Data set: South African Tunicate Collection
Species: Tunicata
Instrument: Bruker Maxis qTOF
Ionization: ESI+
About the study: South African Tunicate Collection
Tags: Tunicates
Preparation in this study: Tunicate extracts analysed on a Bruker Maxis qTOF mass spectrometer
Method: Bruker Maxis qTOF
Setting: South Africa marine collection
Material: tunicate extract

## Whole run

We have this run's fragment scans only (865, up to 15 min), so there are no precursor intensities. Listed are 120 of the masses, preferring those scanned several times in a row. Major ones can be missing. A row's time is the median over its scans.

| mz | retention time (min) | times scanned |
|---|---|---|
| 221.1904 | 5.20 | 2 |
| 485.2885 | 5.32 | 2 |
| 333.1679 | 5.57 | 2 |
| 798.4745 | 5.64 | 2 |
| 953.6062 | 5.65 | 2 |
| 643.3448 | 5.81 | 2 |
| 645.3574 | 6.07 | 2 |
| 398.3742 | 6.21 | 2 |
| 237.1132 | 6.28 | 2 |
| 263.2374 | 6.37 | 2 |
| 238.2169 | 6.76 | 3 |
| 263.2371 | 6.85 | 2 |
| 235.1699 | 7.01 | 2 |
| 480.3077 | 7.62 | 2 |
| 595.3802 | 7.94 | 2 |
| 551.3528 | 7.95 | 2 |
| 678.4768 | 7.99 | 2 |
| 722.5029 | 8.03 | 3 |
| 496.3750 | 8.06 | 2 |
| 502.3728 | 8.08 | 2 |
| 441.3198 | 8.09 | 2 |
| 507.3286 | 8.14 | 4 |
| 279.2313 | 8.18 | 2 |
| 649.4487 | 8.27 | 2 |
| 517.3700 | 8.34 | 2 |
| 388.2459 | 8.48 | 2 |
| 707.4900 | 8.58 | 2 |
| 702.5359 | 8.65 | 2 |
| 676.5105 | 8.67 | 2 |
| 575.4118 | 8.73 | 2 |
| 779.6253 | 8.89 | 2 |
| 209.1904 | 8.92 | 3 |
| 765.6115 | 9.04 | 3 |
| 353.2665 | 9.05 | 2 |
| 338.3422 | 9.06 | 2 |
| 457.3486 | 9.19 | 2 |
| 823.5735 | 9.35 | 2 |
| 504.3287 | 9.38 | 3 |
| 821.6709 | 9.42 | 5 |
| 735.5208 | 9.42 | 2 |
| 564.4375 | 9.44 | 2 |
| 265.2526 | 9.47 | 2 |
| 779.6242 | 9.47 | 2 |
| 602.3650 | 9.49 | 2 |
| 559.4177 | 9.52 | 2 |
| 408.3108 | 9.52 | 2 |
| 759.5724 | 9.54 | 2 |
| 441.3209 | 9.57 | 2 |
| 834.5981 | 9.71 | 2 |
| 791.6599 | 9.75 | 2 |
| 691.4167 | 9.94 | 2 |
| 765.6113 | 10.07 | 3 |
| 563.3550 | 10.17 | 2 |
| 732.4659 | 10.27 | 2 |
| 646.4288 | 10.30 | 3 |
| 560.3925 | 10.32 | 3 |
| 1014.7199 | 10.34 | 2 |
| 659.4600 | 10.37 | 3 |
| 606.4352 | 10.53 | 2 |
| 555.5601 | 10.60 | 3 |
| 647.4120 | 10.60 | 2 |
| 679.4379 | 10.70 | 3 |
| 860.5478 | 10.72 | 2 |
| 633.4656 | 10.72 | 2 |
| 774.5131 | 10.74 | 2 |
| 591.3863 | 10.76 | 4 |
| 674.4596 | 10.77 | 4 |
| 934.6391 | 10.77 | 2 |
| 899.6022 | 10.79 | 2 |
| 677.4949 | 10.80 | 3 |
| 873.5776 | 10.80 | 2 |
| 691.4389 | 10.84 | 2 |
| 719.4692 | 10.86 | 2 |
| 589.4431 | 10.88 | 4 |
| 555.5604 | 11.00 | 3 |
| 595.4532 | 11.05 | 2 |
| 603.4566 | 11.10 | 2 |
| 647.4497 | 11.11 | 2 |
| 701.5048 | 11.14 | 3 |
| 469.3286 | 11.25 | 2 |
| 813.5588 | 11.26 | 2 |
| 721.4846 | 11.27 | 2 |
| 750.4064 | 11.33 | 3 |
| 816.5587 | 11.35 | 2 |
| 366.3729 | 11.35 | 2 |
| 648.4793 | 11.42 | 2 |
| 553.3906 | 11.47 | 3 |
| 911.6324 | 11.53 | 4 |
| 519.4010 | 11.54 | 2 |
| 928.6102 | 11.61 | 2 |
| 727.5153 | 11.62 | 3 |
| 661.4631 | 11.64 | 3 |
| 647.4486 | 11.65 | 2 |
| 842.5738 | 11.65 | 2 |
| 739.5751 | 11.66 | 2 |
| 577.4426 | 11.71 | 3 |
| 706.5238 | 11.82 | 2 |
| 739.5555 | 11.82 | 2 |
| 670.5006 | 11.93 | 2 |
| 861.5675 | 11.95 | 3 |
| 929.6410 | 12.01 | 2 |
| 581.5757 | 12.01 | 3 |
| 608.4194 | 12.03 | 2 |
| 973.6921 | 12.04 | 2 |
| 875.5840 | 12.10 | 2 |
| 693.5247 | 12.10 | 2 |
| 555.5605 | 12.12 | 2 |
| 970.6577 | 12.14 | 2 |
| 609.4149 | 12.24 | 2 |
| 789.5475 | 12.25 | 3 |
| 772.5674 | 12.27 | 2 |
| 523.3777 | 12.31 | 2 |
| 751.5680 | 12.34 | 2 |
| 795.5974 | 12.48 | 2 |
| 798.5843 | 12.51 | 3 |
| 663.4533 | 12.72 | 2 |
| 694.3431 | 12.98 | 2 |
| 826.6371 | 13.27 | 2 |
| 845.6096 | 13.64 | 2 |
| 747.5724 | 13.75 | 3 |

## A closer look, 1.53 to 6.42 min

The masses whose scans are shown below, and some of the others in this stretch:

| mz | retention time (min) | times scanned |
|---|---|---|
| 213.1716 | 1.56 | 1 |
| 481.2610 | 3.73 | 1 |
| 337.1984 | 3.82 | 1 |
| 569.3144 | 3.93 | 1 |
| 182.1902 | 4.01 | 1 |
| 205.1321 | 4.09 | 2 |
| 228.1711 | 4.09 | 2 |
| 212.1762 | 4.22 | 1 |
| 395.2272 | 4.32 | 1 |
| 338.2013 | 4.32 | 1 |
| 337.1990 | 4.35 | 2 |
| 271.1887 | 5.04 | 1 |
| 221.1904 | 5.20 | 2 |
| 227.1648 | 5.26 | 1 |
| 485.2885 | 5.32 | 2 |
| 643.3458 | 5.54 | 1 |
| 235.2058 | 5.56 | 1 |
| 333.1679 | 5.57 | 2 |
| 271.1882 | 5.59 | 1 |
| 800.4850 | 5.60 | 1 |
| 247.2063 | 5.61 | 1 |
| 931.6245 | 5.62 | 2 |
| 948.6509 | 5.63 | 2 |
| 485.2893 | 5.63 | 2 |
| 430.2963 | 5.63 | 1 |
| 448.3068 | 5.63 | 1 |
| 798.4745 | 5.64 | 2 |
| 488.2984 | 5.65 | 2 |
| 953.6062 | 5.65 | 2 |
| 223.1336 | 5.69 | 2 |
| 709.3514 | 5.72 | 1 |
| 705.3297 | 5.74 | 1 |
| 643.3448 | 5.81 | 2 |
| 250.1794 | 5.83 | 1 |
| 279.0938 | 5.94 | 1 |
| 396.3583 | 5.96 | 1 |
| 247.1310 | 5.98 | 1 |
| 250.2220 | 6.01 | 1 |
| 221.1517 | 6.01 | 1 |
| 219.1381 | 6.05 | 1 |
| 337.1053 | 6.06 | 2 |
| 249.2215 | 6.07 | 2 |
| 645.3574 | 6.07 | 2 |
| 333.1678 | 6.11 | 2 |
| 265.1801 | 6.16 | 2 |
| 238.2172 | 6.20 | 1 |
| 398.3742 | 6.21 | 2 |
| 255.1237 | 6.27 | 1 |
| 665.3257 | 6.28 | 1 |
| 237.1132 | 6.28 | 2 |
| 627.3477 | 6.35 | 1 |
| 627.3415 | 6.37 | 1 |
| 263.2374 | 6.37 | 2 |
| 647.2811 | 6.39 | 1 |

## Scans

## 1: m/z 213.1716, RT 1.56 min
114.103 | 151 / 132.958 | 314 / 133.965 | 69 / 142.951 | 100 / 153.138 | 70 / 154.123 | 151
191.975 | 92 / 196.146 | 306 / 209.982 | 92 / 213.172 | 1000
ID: Neutral losses: NH3 to 196.146.

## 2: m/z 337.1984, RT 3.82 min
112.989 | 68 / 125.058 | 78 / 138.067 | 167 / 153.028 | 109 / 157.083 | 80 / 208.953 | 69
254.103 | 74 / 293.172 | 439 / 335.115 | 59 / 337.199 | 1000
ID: [M+H]+ of C15H24N6O3, probably C1CN(c2nc(N3CCOCC3)nc(N3CCOCC3)n2)CCO1.
Assigned peaks: 138.067 C6H8N3O+ (C9H17N3O2 lost) | 293.172 C13H21N6O2+ (C2H4O lost) | 337.199 C15H25N6O3+ (precursor)
Candidates for C15H24N6O3 [M+H]+, with the chance of each: C1CN(c2nc(N3CCOCC3)nc(N3CCOCC3)n2)CCO1, p=0.71 | other, p=0.29

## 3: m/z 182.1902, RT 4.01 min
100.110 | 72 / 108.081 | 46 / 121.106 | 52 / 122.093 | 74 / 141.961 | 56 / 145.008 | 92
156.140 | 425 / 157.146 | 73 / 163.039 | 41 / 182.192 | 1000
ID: Tentative composition C12H24N+. A better scan would help confirm this.

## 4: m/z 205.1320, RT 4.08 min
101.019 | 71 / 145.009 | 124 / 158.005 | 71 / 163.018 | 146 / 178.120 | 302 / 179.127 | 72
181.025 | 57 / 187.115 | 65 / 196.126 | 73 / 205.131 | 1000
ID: Tentative composition C10H18N2NaO+. A better scan would help confirm this.

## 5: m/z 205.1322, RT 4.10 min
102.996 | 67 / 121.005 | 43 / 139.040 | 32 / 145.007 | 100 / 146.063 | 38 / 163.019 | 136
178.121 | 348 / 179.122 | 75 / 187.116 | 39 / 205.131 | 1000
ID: Tentative composition C10H18N2NaO+. A better scan would help confirm this.

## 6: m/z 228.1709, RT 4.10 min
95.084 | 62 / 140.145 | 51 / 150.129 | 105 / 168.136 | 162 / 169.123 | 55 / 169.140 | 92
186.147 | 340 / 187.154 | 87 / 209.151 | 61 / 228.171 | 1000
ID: Tentative composition C11H22N3O2+. The call may need more than this one scan.

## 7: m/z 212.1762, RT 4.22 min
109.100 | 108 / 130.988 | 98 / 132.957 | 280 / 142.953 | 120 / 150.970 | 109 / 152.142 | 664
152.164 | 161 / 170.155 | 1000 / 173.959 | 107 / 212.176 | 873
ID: Tentative composition C11H22N3O+. A better scan would help confirm this.

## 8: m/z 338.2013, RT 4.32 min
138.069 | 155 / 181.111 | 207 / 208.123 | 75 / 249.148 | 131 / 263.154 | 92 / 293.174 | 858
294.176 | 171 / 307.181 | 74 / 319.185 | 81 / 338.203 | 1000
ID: [M+H]+ of C15H24N6O3; best candidate, uncertain: C1CN(c2nc(N3CCOCC3)nc(N3CCOCC3)n2)CCO1. What was isolated is the M+1 isotope of that ion.

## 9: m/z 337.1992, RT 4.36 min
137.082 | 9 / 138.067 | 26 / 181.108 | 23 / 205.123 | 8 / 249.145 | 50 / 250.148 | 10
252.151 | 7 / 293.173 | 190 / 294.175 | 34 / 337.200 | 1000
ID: [M+H]+ of C15H24N6O3, probably C1CN(c2nc(N3CCOCC3)nc(N3CCOCC3)n2)CCO1. Likely class: Triazines.
Assigned peaks: 137.082 C6H9N4+ | 138.067 C6H8N3O+ (C9H17N3O2 lost) | 181.108 C8H13N4O+ (C7H12N2O2 lost) | 249.145 C11H17N6O+ (C4H8O2 lost) | 293.173 C13H21N6O2+ (C2H4O lost) | 337.200 C15H25N6O3+ (precursor)
Candidates for C15H24N6O3 [M+H]+, with the chance of each: C1CN(c2nc(N3CCOCC3)nc(N3CCOCC3)n2)CCO1, p=0.74 | 4-(3,5-dimorpholin-4-yl-1,2,4-triazin-6-yl)morpholine, C1CN(c2nnc(N3CCOCC3)c(N3CCOCC3)n2)CCO1, p=0.04 | other, p=0.22

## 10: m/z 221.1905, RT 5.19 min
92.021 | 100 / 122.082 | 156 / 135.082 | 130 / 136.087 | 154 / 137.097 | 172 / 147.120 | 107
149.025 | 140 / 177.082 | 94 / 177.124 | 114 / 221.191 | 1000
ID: Tentative composition C15H25O+.

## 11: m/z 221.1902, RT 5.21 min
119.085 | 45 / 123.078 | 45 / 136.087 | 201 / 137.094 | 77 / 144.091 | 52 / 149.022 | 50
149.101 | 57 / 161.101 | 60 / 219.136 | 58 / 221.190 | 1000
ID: Ion C15H25O+, likely [M+H]+ of C15H24O; structure open.

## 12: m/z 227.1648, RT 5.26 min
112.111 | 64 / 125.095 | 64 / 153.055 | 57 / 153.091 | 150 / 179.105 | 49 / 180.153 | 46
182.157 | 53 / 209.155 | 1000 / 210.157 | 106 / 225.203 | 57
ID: Tentative composition C13H23O3+. A better scan would help confirm this.
Assigned peaks: 125.095 C8H13O+ (C5H10O2 lost) | 153.091 C9H13O2+ (C4H10O lost) | 209.155 C13H21O2+ (H2O lost)

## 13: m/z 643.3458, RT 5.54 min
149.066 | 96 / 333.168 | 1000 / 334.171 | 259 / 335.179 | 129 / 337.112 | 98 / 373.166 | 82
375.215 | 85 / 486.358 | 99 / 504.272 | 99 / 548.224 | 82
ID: Tentative formulas, best first: C34H52NaO10+ 0.14.

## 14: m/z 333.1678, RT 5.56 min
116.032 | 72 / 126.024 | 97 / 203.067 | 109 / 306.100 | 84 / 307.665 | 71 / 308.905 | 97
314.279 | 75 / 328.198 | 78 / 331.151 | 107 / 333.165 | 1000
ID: Tentative composition C17H26NaO5+. A better scan would help confirm this.

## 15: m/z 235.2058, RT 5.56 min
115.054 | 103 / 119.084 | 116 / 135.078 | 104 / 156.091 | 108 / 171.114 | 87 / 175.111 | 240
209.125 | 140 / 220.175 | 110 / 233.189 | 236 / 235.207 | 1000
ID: Tentative composition C16H27O+. A better scan would help confirm this.

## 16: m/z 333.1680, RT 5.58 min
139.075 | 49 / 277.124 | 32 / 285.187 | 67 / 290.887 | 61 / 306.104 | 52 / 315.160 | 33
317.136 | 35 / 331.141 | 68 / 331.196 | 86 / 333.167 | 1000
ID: Tentative composition C17H26NaO5+. A better scan would help confirm this.

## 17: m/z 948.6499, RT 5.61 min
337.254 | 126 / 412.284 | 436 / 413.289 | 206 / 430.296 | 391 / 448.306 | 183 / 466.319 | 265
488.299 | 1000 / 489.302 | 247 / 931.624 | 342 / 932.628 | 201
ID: Tentatively glycocholic acid, CC(CCC(=O)NCC(=O)O)C1CCC2C3C(O)CC4CC(O)CCC4(C)C3CC(O)C12C or a related isomer (C26H43NO6, [2M+NH4]+). Likely class: Steroids and steroid derivatives. Another ion of the same compound would help confirm this.
Assigned peaks: 337.254 C24H33O+ | 430.296 C26H40NO4+ | 931.624 C52H87N2O12+ (NH3 lost) | 932.628 C51H86N3O12+ (CH4 lost)

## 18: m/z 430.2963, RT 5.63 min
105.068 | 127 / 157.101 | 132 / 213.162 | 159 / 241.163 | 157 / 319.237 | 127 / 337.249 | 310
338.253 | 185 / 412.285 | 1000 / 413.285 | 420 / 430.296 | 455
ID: Comes out with scan 17, and together they fit one molecule, C26H43NO6, as [2M+NH4]+ there and [M+H-2H2O]+ here. That would make the ion C26H40NO4+.

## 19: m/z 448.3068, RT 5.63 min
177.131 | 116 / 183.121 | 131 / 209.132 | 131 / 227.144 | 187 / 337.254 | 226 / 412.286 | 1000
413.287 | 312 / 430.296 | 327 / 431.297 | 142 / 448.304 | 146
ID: Appears at about the same time as scan 17, and together they fit one molecule, C26H43NO6, as [2M+NH4]+ there and [M+H-H2O]+ here. That would make the ion C26H42NO5+.
Assigned peaks: 209.132 C16H17+ | 227.144 C16H19O+ | 337.254 C24H33O+ | 412.286 C26H38NO3+ (2 H2O lost) | 430.296 C26H40NO4+ (H2O lost) | 448.304 C26H42NO5+ (precursor)
Candidates, with the chance of each: 7-oxo-glycolithocholate, CC(CCC(=O)NCC(=O)O)C1CCC2C3C(=O)CC4CC(O)CCC4(C)C3CCC12C as [M+H]+, p=0.12 | CC(CCC(=O)NCC(=O)O)C1CCC2C3CC(O)C4CC(O)CCC4(C)C3CC(O)C12C as [M+H-H2O]+, p=0.07 | other, p=0.81

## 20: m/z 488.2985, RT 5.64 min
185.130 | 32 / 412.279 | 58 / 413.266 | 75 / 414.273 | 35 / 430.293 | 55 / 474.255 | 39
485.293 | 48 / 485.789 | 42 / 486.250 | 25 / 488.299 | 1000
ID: Appears at about the same time as scan 17, and together they fit one molecule, C26H43NO6, as [2M+NH4]+ there and [M+Na]+ here. Tentatively glycocholic acid, CC(CCC(=O)NCC(=O)O)C1CCC2C3C(O)CC4CC(O)CCC4(C)C3CC(O)C12C or a related isomer (C26H43NO6, [M+Na]+).

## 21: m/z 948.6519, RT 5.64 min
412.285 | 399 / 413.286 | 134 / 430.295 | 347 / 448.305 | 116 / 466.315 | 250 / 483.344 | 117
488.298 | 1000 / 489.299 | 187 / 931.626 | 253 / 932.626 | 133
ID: Tentatively glycocholic acid, CC(CCC(=O)NCC(=O)O)C1CCC2C3C(O)CC4CC(O)CCC4(C)C3CC(O)C12C or a related isomer (C26H43NO6, [2M+NH4]+). Likely class: Steroids and steroid derivatives. Another ion of the same compound would help confirm this.
Assigned peaks: 412.285 C26H38NO3+ | 483.344 C26H47N2O6+ | 931.626 C52H87N2O12+ (NH3 lost) | 932.626 C51H86N3O12+ (CH4 lost)

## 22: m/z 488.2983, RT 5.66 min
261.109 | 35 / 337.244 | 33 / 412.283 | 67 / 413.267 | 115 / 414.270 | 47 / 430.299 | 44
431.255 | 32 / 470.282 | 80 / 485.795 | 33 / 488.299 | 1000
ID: Elutes with scan 17, and the two masses fit one molecule, C26H43NO6, as [2M+NH4]+ there and [M+Na]+ here. Tentatively glycocholic acid, CC(CCC(=O)NCC(=O)O)C1CCC2C3C(O)CC4CC(O)CCC4(C)C3CC(O)C12C or a related isomer (C26H43NO6, [M+Na]+).

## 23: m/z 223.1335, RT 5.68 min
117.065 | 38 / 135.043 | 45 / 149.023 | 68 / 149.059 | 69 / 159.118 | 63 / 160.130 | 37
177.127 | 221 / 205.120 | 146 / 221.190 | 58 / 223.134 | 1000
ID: The ion is C13H19O3+.

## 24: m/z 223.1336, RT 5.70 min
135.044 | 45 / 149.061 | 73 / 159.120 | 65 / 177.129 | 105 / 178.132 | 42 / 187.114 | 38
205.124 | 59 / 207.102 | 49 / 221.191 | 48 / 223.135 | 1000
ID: The ion is C13H19O3+.

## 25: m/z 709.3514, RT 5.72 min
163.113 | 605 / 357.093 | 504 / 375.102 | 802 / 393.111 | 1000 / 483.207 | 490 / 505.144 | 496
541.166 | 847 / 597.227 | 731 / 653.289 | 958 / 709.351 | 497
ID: Neutral losses: C4H8 to 653.289.

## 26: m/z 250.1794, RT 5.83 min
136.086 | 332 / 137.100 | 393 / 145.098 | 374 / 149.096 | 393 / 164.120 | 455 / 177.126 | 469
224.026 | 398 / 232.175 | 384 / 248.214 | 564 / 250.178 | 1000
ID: Tentative composition C15H24NO2+.

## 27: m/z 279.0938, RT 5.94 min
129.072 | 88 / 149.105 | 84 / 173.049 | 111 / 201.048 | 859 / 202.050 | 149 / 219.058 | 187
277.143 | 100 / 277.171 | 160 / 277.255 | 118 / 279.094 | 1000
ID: [M+H]+ of C18H15OP; best candidate, uncertain: Triphenylphosphine oxide, O=P(c1ccccc1)(c1ccccc1)c1ccccc1.

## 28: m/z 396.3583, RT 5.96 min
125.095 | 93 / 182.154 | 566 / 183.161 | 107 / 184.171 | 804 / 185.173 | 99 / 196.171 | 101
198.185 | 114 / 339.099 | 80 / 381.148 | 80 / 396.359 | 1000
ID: Tentative formulas, best first: C23H46N3O2+ 0.33.

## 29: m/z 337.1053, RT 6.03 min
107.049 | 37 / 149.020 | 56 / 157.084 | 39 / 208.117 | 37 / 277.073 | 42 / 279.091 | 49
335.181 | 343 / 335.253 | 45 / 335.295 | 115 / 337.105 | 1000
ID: No annotation.

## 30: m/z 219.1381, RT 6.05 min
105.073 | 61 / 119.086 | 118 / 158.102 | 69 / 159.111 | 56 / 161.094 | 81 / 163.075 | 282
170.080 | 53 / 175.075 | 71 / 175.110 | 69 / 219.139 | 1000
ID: The ion is C14H19O2+.

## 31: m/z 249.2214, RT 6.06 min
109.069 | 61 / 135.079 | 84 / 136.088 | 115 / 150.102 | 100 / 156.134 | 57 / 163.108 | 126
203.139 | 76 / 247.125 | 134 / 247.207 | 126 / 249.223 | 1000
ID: Tentative composition C17H29O+. A better scan would help confirm this.

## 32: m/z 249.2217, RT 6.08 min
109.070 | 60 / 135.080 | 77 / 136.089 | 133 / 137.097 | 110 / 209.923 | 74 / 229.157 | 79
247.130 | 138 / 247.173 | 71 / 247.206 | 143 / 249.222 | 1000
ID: Tentative composition C17H29O+. A better scan would help confirm this.

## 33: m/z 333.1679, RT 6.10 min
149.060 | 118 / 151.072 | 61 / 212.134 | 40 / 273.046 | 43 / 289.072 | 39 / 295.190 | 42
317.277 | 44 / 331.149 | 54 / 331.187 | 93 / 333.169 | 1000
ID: Tentative composition C17H26NaO5+. A better scan would help confirm this.

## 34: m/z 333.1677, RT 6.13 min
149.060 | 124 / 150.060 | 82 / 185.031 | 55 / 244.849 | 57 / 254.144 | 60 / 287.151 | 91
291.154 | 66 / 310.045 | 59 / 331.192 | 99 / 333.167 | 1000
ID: Tentative composition C17H26NaO5+. A better scan would help confirm this.

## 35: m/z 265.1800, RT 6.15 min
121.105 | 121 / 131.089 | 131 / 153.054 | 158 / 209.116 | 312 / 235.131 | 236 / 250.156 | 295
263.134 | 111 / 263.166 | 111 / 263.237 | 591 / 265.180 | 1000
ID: Tentative composition C16H25O3+.

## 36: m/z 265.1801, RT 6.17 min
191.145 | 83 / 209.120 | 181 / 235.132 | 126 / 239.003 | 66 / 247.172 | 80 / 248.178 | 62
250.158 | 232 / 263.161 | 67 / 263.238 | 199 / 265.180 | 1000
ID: The ion is C16H25O3+.

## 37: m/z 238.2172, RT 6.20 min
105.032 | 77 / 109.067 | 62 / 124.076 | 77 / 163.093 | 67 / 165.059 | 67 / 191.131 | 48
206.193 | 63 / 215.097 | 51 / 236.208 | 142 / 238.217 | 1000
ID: Tentative composition C15H28NO+. A better scan would help confirm this.

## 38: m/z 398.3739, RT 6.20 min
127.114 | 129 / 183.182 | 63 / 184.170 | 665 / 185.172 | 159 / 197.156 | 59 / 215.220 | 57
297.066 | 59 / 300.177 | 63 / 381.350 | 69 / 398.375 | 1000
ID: Tentative composition C23H48N3O2+.
Assigned peaks: 184.170 C11H22NO+ | 381.350 C23H45N2O2+ (NH3 lost) | 398.375 C23H48N3O2+ (precursor)
Candidates for C23H47N3O2 [M+H]+, with the chance of each: CC(C)CCCCCC(=O)NCCN(C)CCNC(=O)CCCCCC(C)C (in silico), p=0.10 | CCCCCCCC(=O)NC(C)CN(C)CC(C)NC(=O)CCCCCCC, p=0.06 | other, p=0.84

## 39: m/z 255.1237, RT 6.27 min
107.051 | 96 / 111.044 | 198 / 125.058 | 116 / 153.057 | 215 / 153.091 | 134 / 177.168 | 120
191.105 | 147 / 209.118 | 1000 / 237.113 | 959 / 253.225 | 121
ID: Tentative composition C13H19O5+. A better scan would help confirm this.
Assigned peaks: 111.044 C6H7O2+ (C7H12O3 lost) | 153.091 C9H13O2+ (C4H6O3 lost) | 209.118 C12H17O3+ (CH2O2 lost) | 237.113 C13H17O4+ (H2O lost)

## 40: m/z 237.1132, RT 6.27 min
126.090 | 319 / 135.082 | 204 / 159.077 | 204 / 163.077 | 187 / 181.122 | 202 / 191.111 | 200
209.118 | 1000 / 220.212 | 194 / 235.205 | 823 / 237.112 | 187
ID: The ion is C13H17O4+. A better scan would help confirm this. Much of the strong signal is not assigned to this ion.

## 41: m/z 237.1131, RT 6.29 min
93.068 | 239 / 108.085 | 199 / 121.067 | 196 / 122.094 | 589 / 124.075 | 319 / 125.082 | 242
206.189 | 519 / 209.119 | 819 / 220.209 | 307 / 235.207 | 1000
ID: The ion is C13H17O4+. A better scan would help confirm this. Much of the strong signal is not assigned to this ion.

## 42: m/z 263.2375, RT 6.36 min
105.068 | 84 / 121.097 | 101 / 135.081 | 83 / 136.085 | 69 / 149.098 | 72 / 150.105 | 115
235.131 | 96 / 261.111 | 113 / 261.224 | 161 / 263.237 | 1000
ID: Tentative composition C18H31O+.

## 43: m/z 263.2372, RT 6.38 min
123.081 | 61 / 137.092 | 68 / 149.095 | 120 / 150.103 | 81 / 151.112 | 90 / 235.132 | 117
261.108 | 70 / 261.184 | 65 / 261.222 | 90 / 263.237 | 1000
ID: Tentative composition C18H31O+.

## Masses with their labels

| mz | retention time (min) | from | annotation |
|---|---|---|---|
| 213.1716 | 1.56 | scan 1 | unknown |
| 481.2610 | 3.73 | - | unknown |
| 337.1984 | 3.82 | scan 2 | likely C1CN(c2nc(N3CCOCC3)nc(N3CCOCC3)n2)CCO1, C15H24N6O3 [M+H]+, usually a lab contaminant |
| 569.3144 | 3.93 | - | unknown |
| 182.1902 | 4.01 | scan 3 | tentatively C12H24N+ |
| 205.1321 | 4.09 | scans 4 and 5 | tentatively C10H18N2NaO+ |
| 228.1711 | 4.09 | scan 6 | tentatively C11H22N3O2+ |
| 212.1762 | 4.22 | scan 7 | tentatively C11H22N3O+ |
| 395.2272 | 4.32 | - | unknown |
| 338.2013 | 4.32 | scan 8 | perhaps an isotope peak of C15H25N6O3+ |
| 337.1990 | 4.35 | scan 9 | likely C1CN(c2nc(N3CCOCC3)nc(N3CCOCC3)n2)CCO1, C15H24N6O3 [M+H]+, usually a lab contaminant |
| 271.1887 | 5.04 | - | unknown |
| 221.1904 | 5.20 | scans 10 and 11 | probably C15H24O [M+H]+ |
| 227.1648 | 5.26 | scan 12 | tentatively C13H23O3+ |
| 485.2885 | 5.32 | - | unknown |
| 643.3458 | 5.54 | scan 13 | unknown |
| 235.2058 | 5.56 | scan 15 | tentatively C16H27O+ |
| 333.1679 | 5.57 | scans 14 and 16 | tentatively C17H26NaO5+ |
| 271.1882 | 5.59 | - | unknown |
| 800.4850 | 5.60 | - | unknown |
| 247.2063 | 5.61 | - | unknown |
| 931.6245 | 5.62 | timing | probably [2M+H]+ of the molecule that gives 488.2984 (tentatively glycocholic acid or an isomer) |
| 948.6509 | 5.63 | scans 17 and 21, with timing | probably [2M+NH4]+ of the molecule that gives 488.2984 (tentatively glycocholic acid or an isomer) |
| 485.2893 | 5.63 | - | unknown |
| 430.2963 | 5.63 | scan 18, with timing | probably [M+H-2H2O]+ of the molecule that gives 488.2984 (tentatively glycocholic acid or an isomer) |
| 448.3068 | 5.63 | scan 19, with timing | probably [M+H-H2O]+ of the molecule that gives 488.2984 (tentatively glycocholic acid or an isomer) |
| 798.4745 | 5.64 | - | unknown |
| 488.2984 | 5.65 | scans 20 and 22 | tentatively glycocholic acid or an isomer, C26H43NO6 [M+Na]+ |
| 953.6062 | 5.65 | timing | probably [2M+Na]+ of the molecule that gives 488.2984 (tentatively glycocholic acid or an isomer) |
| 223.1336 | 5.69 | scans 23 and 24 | probably C13H19O3+ |
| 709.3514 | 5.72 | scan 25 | unknown |
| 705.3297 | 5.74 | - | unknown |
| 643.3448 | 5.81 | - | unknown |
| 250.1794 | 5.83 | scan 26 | tentatively C15H24NO2+ |
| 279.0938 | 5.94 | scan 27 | tentatively Triphenylphosphine oxide, C18H15OP [M+H]+, usually a lab contaminant |
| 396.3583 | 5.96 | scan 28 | unknown |
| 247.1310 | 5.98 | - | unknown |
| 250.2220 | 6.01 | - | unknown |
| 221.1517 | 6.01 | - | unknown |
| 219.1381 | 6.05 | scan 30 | probably C14H19O2+ |
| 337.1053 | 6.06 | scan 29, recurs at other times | unknown (perhaps background, or a peak's tail) |
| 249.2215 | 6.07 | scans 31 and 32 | tentatively C17H29O+ |
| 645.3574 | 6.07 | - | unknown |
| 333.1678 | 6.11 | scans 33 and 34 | tentatively C17H26NaO5+ |
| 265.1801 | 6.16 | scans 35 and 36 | tentatively C16H25O3+ |
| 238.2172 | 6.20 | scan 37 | tentatively C15H28NO+ |
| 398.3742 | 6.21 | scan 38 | tentatively C23H48N3O2+ |
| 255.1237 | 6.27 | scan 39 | tentatively C13H19O5+ |
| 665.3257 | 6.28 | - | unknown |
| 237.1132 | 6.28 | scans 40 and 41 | probably C13H17O4+ (the spectrum may be mixed) |
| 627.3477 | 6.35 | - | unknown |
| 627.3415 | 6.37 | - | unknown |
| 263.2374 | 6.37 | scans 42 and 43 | tentatively C18H31O+ |
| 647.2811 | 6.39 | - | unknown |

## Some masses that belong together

- At 5.65 min, 6 masses probably come from one molecule, tentatively glycocholic acid or an isomer (C26H43NO6): 488.2984 [M+Na]+, 448.3068 [M+H-H2O]+, 430.2963 [M+H-2H2O]+, 931.6245 [2M+H]+, 953.6062 [2M+Na]+ and 948.6509 [2M+NH4]+.